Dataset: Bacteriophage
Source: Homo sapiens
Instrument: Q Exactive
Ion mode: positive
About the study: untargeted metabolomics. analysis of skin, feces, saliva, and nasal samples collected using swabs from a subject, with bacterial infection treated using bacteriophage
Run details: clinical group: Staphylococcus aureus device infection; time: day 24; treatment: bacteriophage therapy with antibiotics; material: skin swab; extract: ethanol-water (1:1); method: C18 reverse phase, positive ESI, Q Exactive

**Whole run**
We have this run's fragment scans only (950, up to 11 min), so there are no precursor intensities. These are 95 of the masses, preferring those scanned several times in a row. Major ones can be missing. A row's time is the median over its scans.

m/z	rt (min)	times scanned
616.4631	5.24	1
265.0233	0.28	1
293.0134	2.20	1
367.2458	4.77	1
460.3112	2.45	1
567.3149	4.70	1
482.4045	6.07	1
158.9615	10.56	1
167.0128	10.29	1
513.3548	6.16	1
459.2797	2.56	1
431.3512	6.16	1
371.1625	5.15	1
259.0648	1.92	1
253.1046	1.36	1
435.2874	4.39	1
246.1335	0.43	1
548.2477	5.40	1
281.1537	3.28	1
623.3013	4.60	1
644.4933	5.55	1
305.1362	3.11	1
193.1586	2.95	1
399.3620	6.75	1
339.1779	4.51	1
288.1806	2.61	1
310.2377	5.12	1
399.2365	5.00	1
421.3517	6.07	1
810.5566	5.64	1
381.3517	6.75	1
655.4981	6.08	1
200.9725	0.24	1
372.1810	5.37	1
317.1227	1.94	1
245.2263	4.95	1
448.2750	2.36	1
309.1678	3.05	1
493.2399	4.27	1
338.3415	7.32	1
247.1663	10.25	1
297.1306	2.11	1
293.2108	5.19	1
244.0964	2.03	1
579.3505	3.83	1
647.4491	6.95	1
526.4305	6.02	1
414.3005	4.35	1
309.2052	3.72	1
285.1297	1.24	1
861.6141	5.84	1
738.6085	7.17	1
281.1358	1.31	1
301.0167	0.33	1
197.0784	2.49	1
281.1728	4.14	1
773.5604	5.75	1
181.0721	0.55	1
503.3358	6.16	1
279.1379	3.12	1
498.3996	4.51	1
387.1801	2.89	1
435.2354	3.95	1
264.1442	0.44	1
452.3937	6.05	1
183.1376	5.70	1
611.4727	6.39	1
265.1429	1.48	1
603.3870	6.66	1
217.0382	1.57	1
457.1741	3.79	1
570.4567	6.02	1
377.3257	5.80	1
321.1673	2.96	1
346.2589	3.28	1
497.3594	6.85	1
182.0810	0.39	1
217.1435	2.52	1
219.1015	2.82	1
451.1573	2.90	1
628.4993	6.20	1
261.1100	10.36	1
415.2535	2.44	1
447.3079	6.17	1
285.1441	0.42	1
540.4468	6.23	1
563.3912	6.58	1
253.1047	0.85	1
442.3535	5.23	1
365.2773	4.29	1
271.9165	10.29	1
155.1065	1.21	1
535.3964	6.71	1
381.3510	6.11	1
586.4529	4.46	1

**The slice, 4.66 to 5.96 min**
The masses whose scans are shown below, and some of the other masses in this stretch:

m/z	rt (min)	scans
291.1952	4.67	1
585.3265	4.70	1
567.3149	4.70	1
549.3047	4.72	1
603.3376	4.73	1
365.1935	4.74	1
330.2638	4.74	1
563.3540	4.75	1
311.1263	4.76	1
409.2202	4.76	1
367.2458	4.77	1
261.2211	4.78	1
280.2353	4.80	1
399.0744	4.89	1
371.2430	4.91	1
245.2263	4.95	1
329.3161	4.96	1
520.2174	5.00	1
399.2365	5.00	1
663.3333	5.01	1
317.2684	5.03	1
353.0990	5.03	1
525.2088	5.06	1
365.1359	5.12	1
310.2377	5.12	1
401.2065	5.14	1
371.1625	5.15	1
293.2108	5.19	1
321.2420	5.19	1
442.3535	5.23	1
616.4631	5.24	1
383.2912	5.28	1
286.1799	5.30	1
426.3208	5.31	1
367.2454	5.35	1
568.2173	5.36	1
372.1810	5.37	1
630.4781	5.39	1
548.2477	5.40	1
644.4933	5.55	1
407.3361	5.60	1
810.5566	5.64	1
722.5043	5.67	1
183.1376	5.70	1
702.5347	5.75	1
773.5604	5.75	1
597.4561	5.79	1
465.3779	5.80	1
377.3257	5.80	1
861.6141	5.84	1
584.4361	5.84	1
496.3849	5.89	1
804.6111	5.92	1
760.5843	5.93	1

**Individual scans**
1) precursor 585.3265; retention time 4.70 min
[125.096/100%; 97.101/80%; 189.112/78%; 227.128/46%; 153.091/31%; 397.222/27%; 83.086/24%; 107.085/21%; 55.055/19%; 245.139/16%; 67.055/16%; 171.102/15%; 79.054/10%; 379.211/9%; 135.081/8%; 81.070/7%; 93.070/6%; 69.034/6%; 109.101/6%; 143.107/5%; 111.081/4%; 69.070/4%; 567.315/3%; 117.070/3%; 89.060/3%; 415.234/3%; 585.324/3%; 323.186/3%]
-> Ion formula probably C30H49O11+.
Peak formulas, by exact mass:
55.055 = C4H7+
67.055 = C5H7+
69.034 = C4H5O+
79.054 = C6H7+
81.070 = C6H9+
83.086 = C6H11+
93.070 = C7H9+
97.101 = C7H13+
107.085 = C8H11+
109.101 = C8H13+
111.081 = C7H11O+
125.096 = C8H13O+
135.081 = C9H11O+
143.107 = C8H15O2+
153.091 = C9H13O2+
171.102 = C9H15O3+
189.112 = C9H17O4+
227.128 = C12H19O4+
245.139 = C12H21O5+
379.211 = C21H31O6+
397.222 = C21H33O7+
585.324 = C30H49O11+ precursor

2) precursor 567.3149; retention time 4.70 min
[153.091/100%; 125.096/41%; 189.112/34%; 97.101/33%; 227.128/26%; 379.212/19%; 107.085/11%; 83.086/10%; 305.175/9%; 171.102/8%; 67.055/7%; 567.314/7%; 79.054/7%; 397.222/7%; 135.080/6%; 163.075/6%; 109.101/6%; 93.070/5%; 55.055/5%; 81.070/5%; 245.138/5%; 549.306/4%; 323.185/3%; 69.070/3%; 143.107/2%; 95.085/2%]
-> Ion formula probably C30H47O10+. Another ion of the same compound would help confirm this. Estimated probability 0.76.
Peak formulas, by exact mass:
55.055 = C4H7+
67.055 = C5H7+
79.054 = C6H7+
81.070 = C6H9+
83.086 = C6H11+
93.070 = C7H9+
97.101 = C7H13+
107.085 = C8H11+
109.101 = C8H13+
125.096 = C8H13O+
135.080 = C9H11O+
153.091 = C9H13O2+
163.075 = C10H11O2+
171.102 = C9H15O3+
189.112 = C9H17O4+
227.128 = C12H19O4+
245.138 = C12H21O5+
305.175 = C18H25O4+
379.212 = C21H31O6+
397.222 = C21H33O7+
567.314 = C30H47O10+ precursor

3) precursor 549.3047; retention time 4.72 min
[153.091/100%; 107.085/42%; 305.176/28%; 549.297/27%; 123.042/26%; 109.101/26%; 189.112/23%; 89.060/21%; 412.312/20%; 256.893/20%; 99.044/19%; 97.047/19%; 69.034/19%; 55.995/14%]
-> Small ions: 153.091 C9H13O2+, 109.101 C8H13+, 107.085 C8H11+, 99.044 C5H7O2+, 89.060 C4H9O2+. Often a marker: 89.060 (polyethylene glycol unit); isomers are possible.

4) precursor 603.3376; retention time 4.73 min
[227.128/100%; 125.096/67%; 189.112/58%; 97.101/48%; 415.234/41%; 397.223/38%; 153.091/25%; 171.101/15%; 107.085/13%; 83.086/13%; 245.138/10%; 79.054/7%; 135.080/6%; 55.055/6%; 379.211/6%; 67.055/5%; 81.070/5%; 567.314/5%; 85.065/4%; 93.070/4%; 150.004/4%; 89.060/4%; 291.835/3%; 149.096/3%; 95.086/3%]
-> Ion formula probably C30H51O12+.
Peak formulas, by exact mass:
55.055 = C4H7+
67.055 = C5H7+
79.054 = C6H7+
81.070 = C6H9+
83.086 = C6H11+
85.065 = C5H9O+
93.070 = C7H9+
97.101 = C7H13+
107.085 = C8H11+
125.096 = C8H13O+
135.080 = C9H11O+
153.091 = C9H13O2+
171.101 = C9H15O3+
189.112 = C9H17O4+
227.128 = C12H19O4+
245.138 = C12H21O5+
379.211 = C21H31O6+
397.223 = C21H33O7+
415.234 = C21H35O8+

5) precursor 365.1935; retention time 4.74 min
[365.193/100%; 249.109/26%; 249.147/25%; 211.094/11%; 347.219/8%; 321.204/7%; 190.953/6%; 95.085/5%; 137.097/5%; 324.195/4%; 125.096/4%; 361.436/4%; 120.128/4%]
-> Ion formula probably C18H30NaO6+. Estimated probability 0.80.
Peak formulas, by exact mass:
95.085 = C7H11+
125.096 = C8H13O+
137.097 = C9H13O+
211.094 = C9H16NaO4+
249.109 = C12H18NaO4+
249.147 = C13H22NaO3+
321.204 = C17H30NaO4+
365.193 = C18H30NaO6+ precursor

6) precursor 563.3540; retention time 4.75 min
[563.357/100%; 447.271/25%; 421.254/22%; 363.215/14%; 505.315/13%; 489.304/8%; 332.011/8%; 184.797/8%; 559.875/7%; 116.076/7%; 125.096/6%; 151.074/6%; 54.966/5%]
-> Ion formula probably C30H52NaO8+. This scan alone may not settle the call.

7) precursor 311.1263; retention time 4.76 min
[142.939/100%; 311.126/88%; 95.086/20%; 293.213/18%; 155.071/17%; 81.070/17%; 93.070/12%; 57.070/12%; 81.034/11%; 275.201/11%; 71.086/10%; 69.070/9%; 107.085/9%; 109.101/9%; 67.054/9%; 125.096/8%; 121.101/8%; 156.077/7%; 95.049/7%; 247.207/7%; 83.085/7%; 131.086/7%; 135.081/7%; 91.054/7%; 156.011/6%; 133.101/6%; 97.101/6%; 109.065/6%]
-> Small ions: 155.071 C8H11O3+, 135.081 C9H11O+, 133.101 C10H13+, 131.086 C10H11+, 125.096 C8H13O+, 121.101 C9H13+, 109.101 C8H13+, 109.065 C7H9O+, 107.085 C8H11+, 97.101 C7H13+, 95.086 C7H11+, 95.049 C6H7O+, 93.070 C7H9+, 91.054 C7H7+, 83.085 C6H11+, 81.070 C6H9+, 81.034 C5H5O+, 71.086 C5H11+, 69.070 C5H9+, 67.054 C5H7+, 57.070 C4H9+.

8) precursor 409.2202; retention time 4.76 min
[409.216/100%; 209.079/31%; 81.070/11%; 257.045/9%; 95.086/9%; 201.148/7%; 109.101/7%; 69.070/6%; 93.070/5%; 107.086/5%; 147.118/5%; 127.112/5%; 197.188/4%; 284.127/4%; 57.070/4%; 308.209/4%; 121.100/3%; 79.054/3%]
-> Small ions: 127.112 C8H15O+, 109.101 C8H13+, 107.086 C8H11+, 95.086 C7H11+, 93.070 C7H9+, 81.070 C6H9+, 79.054 C6H7+, 69.070 C5H9+, 57.070 C4H9+.

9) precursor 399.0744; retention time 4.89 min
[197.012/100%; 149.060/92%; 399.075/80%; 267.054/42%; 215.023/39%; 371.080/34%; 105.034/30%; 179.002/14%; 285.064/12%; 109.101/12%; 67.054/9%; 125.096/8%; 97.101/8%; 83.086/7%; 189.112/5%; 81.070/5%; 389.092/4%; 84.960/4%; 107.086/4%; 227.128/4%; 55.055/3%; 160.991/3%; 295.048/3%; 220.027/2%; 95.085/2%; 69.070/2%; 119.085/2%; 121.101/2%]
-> The ion is best explained as C17H19O9S+.
Peak formulas, by exact mass:
67.054 = C5H7+
81.070 = C6H9+
83.086 = C6H11+
97.101 = C7H13+
105.034 = C7H5O+
109.101 = C8H13+
125.096 = C8H13O+
149.060 = C9H9O2+
179.002 = C5H7O5S+
197.012 = C5H9O6S+
215.023 = C5H11O7S+
267.054 = C9H15O7S+
371.080 = C16H19O8S+
399.075 = C17H19O9S+ precursor

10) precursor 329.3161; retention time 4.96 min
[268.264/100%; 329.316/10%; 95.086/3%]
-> Likely N,N-dimethyl-3-(tetradecanoylamino)propan-1-amine oxide, CCCCCCCCCCCCCC(=O)NCCC[N+](C)(C)[O-] or a close isomer (C19H40N2O2, [M+H]+). Estimated probability 0.71.
Peak formulas, by exact mass:
268.264 = C17H34NO+
329.316 = C19H41N2O2+ precursor

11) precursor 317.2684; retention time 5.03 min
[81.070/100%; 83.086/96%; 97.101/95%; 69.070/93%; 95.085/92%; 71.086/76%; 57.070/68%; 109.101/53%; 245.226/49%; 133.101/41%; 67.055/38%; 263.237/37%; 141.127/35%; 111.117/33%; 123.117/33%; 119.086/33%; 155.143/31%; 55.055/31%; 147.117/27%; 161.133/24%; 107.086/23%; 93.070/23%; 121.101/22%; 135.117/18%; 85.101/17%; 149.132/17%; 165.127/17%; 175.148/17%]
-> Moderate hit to 9,10-Dihydroxystearic acid, CCCCCCCCC(O)C(O)CCCCCCCC(=O)O; C18H36O4 as [M+H]+. The formula is firmer than the structure. Chain, branch and double-bond positions are not determined.
Peak formulas, by exact mass:
55.055 = C4H7+
57.070 = C4H9+
67.055 = C5H7+
69.070 = C5H9+
71.086 = C5H11+
81.070 = C6H9+
83.086 = C6H11+
95.085 = C7H11+
97.101 = C7H13+
109.101 = C8H13+
263.237 = C18H31O+

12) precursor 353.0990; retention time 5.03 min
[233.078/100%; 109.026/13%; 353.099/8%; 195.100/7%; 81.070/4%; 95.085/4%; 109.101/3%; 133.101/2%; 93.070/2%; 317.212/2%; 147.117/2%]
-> Ion formula probably C18H18NaO6+. Estimated probability 0.65.
Peak formulas, by exact mass:
81.070 = C6H9+
95.085 = C7H11+
109.026 = C4H6NaO2+
233.078 = C11H14NaO4+
353.099 = C18H18NaO6+ precursor

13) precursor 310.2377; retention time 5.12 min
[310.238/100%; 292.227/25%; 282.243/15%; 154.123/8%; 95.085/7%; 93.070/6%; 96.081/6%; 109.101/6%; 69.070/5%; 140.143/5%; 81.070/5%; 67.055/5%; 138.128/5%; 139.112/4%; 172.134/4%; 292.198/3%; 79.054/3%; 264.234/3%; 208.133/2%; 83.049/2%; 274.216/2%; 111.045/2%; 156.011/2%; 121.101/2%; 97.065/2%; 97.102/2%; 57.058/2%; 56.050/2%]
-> The ion is C18H32NO3+. Estimated probability 0.99.
Peak formulas, by exact mass:
56.050 = C3H6N+
67.055 = C5H7+
69.070 = C5H9+
79.054 = C6H7+
81.070 = C6H9+
83.049 = C5H7O+
93.070 = C7H9+
95.085 = C7H11+
96.081 = C6H10N+
97.065 = C6H9O+
97.102 = C7H13+
109.101 = C8H13+
111.045 = C6H7O2+
121.101 = C9H13+
138.128 = C9H16N+
139.112 = C9H15O+
140.143 = C9H18N+
154.123 = C9H16NO+
172.134 = C9H18NO2+
208.133 = C12H18NO2+
274.216 = C18H28NO+
282.243 = C17H32NO2+
292.227 = C18H30NO2+
310.238 = C18H32NO3+ precursor

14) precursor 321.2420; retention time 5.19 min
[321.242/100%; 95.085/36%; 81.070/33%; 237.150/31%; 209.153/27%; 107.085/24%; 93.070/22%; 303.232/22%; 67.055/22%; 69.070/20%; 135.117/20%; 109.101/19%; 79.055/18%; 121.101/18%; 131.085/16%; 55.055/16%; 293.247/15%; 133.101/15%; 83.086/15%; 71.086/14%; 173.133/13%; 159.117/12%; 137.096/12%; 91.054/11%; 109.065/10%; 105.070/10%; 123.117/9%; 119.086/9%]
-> The ion is C20H33O3+. Estimated probability 1.00.
Peak formulas, by exact mass:
55.055 = C4H7+
67.055 = C5H7+
69.070 = C5H9+
71.086 = C5H11+
79.055 = C6H7+
81.070 = C6H9+
83.086 = C6H11+
91.054 = C7H7+
93.070 = C7H9+
95.085 = C7H11+
105.070 = C8H9+
107.085 = C8H11+
109.065 = C7H9O+
109.101 = C8H13+
119.086 = C9H11+
121.101 = C9H13+
123.117 = C9H15+
131.085 = C10H11+
133.101 = C10H13+
135.117 = C10H15+
137.096 = C9H13O+
159.117 = C12H15+
173.133 = C13H17+
209.153 = C13H21O2+
293.247 = C19H33O2+
303.232 = C20H31O2+
321.242 = C20H33O3+ precursor
Possible structures for C20H32O3 [M+H]+ (probability):
6-Oxocativic acid, CC1=CC(=O)C2C(C)(C)CCCC2(C)C1CCC(C)CC(=O)O: 0.06
something else: 0.94

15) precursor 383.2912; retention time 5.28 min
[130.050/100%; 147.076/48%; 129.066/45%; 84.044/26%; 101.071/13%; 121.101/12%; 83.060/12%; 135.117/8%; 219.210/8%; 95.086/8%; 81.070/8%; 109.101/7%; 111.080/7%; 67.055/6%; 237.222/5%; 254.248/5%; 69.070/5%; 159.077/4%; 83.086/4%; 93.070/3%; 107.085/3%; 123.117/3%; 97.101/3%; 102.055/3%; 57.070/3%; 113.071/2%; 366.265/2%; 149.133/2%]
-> The ion is C21H39N2O4+. Estimated probability 1.00.
Peak formulas, by exact mass:
67.055 = C5H7+
69.070 = C5H9+
81.070 = C6H9+
83.060 = C4H7N2+
84.044 = C4H6NO+
95.086 = C7H11+
101.071 = C4H9N2O+
109.101 = C8H13+
111.080 = C7H11O+
121.101 = C9H13+
129.066 = C5H9N2O2+
130.050 = C5H8NO3+
135.117 = C10H15+
147.076 = C5H11N2O3+
159.077 = C6H11N2O3+
219.210 = C16H27+
237.222 = C16H29O+
254.248 = C16H32NO+

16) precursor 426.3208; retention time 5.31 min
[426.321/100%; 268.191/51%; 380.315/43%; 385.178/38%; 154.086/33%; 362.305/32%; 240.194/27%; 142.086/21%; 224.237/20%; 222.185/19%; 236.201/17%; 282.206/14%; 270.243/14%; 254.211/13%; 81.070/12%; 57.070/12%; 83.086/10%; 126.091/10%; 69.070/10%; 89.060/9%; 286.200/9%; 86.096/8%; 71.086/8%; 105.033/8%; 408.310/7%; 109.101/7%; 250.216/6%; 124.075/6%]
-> The ion is C24H44NO5+. Estimated probability 0.98.
Peak formulas, by exact mass:
57.070 = C4H9+
69.070 = C5H9+
71.086 = C5H11+
81.070 = C6H9+
83.086 = C6H11+
86.096 = C5H12N+
105.033 = C7H5O+
109.101 = C8H13+
124.075 = C7H10NO+
126.091 = C7H12NO+
142.086 = C7H12NO2+
154.086 = C8H12NO2+
222.185 = C14H24NO+
224.237 = C15H30N+
236.201 = C15H26NO+
254.211 = C15H28NO2+
268.191 = C15H26NO3+
270.243 = C16H32NO2+
282.206 = C16H28NO3+
362.305 = C23H40NO2+
380.315 = C23H42NO3+
408.310 = C24H42NO4+
426.321 = C24H44NO5+ precursor

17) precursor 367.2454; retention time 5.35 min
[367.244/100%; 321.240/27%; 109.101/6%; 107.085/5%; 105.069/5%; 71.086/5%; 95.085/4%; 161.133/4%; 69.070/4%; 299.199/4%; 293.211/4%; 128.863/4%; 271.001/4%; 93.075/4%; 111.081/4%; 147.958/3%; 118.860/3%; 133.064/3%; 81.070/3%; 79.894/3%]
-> Ion formula probably C19H36NaO5+. Estimated probability 0.72.
Peak formulas, by exact mass:
69.070 = C5H9+
71.086 = C5H11+
81.070 = C6H9+
95.085 = C7H11+
105.069 = C8H9+
107.085 = C8H11+
109.101 = C8H13+
111.081 = C7H11O+
133.064 = C9H9O+
161.133 = C12H17+
293.211 = C18H29O3+
321.240 = C18H34NaO3+
367.244 = C19H36NaO5+ precursor

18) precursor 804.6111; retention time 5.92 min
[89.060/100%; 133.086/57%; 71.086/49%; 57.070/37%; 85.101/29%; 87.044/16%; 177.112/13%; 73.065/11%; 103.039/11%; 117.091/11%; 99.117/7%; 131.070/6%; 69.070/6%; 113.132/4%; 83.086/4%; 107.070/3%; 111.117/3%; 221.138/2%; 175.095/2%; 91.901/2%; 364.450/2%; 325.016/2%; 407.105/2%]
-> Small ions: 133.086 C6H13O3+, 131.070 C6H11O3+, 117.091 C6H13O2+, 103.039 C4H7O3+, 99.117 C7H15+, 89.060 C4H9O2+, 87.044 C4H7O2+, 85.101 C6H13+, 73.065 C4H9O+, 71.086 C5H11+, 69.070 C5H9+, 57.070 C4H9+. Often a marker: 133.086 (polyethylene glycol unit), 89.060 (polyethylene glycol unit); isomers are possible.

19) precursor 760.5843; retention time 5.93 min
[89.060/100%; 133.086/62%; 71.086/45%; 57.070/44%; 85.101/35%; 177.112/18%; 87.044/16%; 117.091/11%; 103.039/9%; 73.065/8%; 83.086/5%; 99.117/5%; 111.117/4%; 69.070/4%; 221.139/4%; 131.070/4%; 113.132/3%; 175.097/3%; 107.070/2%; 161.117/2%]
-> Small ions: 133.086 C6H13O3+, 117.091 C6H13O2+, 103.039 C4H7O3+, 89.060 C4H9O2+, 87.044 C4H7O2+, 85.101 C6H13+, 83.086 C6H11+, 73.065 C4H9O+, 71.086 C5H11+, 57.070 C4H9+. Often a marker: 133.086 (polyethylene glycol unit), 89.060 (polyethylene glycol unit); isomers are possible.

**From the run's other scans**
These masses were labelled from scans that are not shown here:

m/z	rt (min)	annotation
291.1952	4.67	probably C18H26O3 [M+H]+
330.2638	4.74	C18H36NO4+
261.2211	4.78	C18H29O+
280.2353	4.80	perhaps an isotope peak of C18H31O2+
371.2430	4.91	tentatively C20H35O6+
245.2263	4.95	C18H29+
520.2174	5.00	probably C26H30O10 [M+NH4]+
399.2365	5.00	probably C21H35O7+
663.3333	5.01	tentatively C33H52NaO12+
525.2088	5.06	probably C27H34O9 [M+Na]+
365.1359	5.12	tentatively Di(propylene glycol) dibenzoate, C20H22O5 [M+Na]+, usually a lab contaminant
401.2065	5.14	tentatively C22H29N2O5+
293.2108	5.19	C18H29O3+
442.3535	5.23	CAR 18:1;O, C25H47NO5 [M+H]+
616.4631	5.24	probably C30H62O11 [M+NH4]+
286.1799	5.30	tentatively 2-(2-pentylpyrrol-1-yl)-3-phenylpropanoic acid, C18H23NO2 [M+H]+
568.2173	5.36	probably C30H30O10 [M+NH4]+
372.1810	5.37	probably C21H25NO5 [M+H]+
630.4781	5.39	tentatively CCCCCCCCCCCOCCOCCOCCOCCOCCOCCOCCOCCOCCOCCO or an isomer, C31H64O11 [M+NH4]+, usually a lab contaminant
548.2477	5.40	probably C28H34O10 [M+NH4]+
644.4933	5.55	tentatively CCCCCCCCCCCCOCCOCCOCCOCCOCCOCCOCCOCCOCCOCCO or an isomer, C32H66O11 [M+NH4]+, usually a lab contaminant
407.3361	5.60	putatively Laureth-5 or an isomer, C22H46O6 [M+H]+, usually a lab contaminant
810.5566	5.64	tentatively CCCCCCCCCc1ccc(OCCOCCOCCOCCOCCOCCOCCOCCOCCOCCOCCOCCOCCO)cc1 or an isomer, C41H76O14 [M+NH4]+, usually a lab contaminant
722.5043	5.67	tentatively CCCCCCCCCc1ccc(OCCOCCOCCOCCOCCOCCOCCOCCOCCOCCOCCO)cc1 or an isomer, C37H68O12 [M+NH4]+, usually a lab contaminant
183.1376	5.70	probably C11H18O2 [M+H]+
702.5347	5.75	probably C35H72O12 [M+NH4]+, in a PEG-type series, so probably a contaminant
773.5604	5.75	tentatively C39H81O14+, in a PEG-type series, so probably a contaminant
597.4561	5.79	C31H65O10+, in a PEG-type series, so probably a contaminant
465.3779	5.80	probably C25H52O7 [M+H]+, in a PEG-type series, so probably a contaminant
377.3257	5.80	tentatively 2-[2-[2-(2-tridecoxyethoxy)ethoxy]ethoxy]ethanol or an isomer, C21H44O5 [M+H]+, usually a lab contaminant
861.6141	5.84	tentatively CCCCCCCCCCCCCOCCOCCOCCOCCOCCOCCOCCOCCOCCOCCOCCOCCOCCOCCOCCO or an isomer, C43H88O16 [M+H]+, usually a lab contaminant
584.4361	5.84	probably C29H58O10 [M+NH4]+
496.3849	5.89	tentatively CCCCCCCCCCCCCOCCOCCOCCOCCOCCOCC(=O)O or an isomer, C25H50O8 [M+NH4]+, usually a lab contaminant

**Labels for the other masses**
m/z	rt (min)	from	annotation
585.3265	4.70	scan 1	tentatively C30H49O11+
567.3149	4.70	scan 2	tentatively C30H47O10+
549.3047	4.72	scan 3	unknown
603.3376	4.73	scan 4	tentatively C30H51O12+
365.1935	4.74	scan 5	tentatively C18H30NaO6+
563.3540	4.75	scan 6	tentatively C30H52NaO8+
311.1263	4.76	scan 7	unknown
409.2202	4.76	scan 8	unknown
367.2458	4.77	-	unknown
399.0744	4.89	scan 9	C17H19O9S+
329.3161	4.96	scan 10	likely N,N-dimethyl-3-(tetradecanoylamino)propan-1-amine oxide or an isomer, C19H40N2O2 [M+H]+, usually a lab contaminant
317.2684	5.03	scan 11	tentatively 9,10-Dihydroxystearic acid or an isomer, C18H36O4 [M+H]+
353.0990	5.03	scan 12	tentatively C18H18NaO6+
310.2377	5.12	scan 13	C18H32NO3+
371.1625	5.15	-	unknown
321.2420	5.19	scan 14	C20H33O3+
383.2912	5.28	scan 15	C21H39N2O4+
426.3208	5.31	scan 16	C24H44NO5+
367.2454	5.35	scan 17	tentatively C19H36NaO5+
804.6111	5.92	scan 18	unknown
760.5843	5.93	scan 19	unknown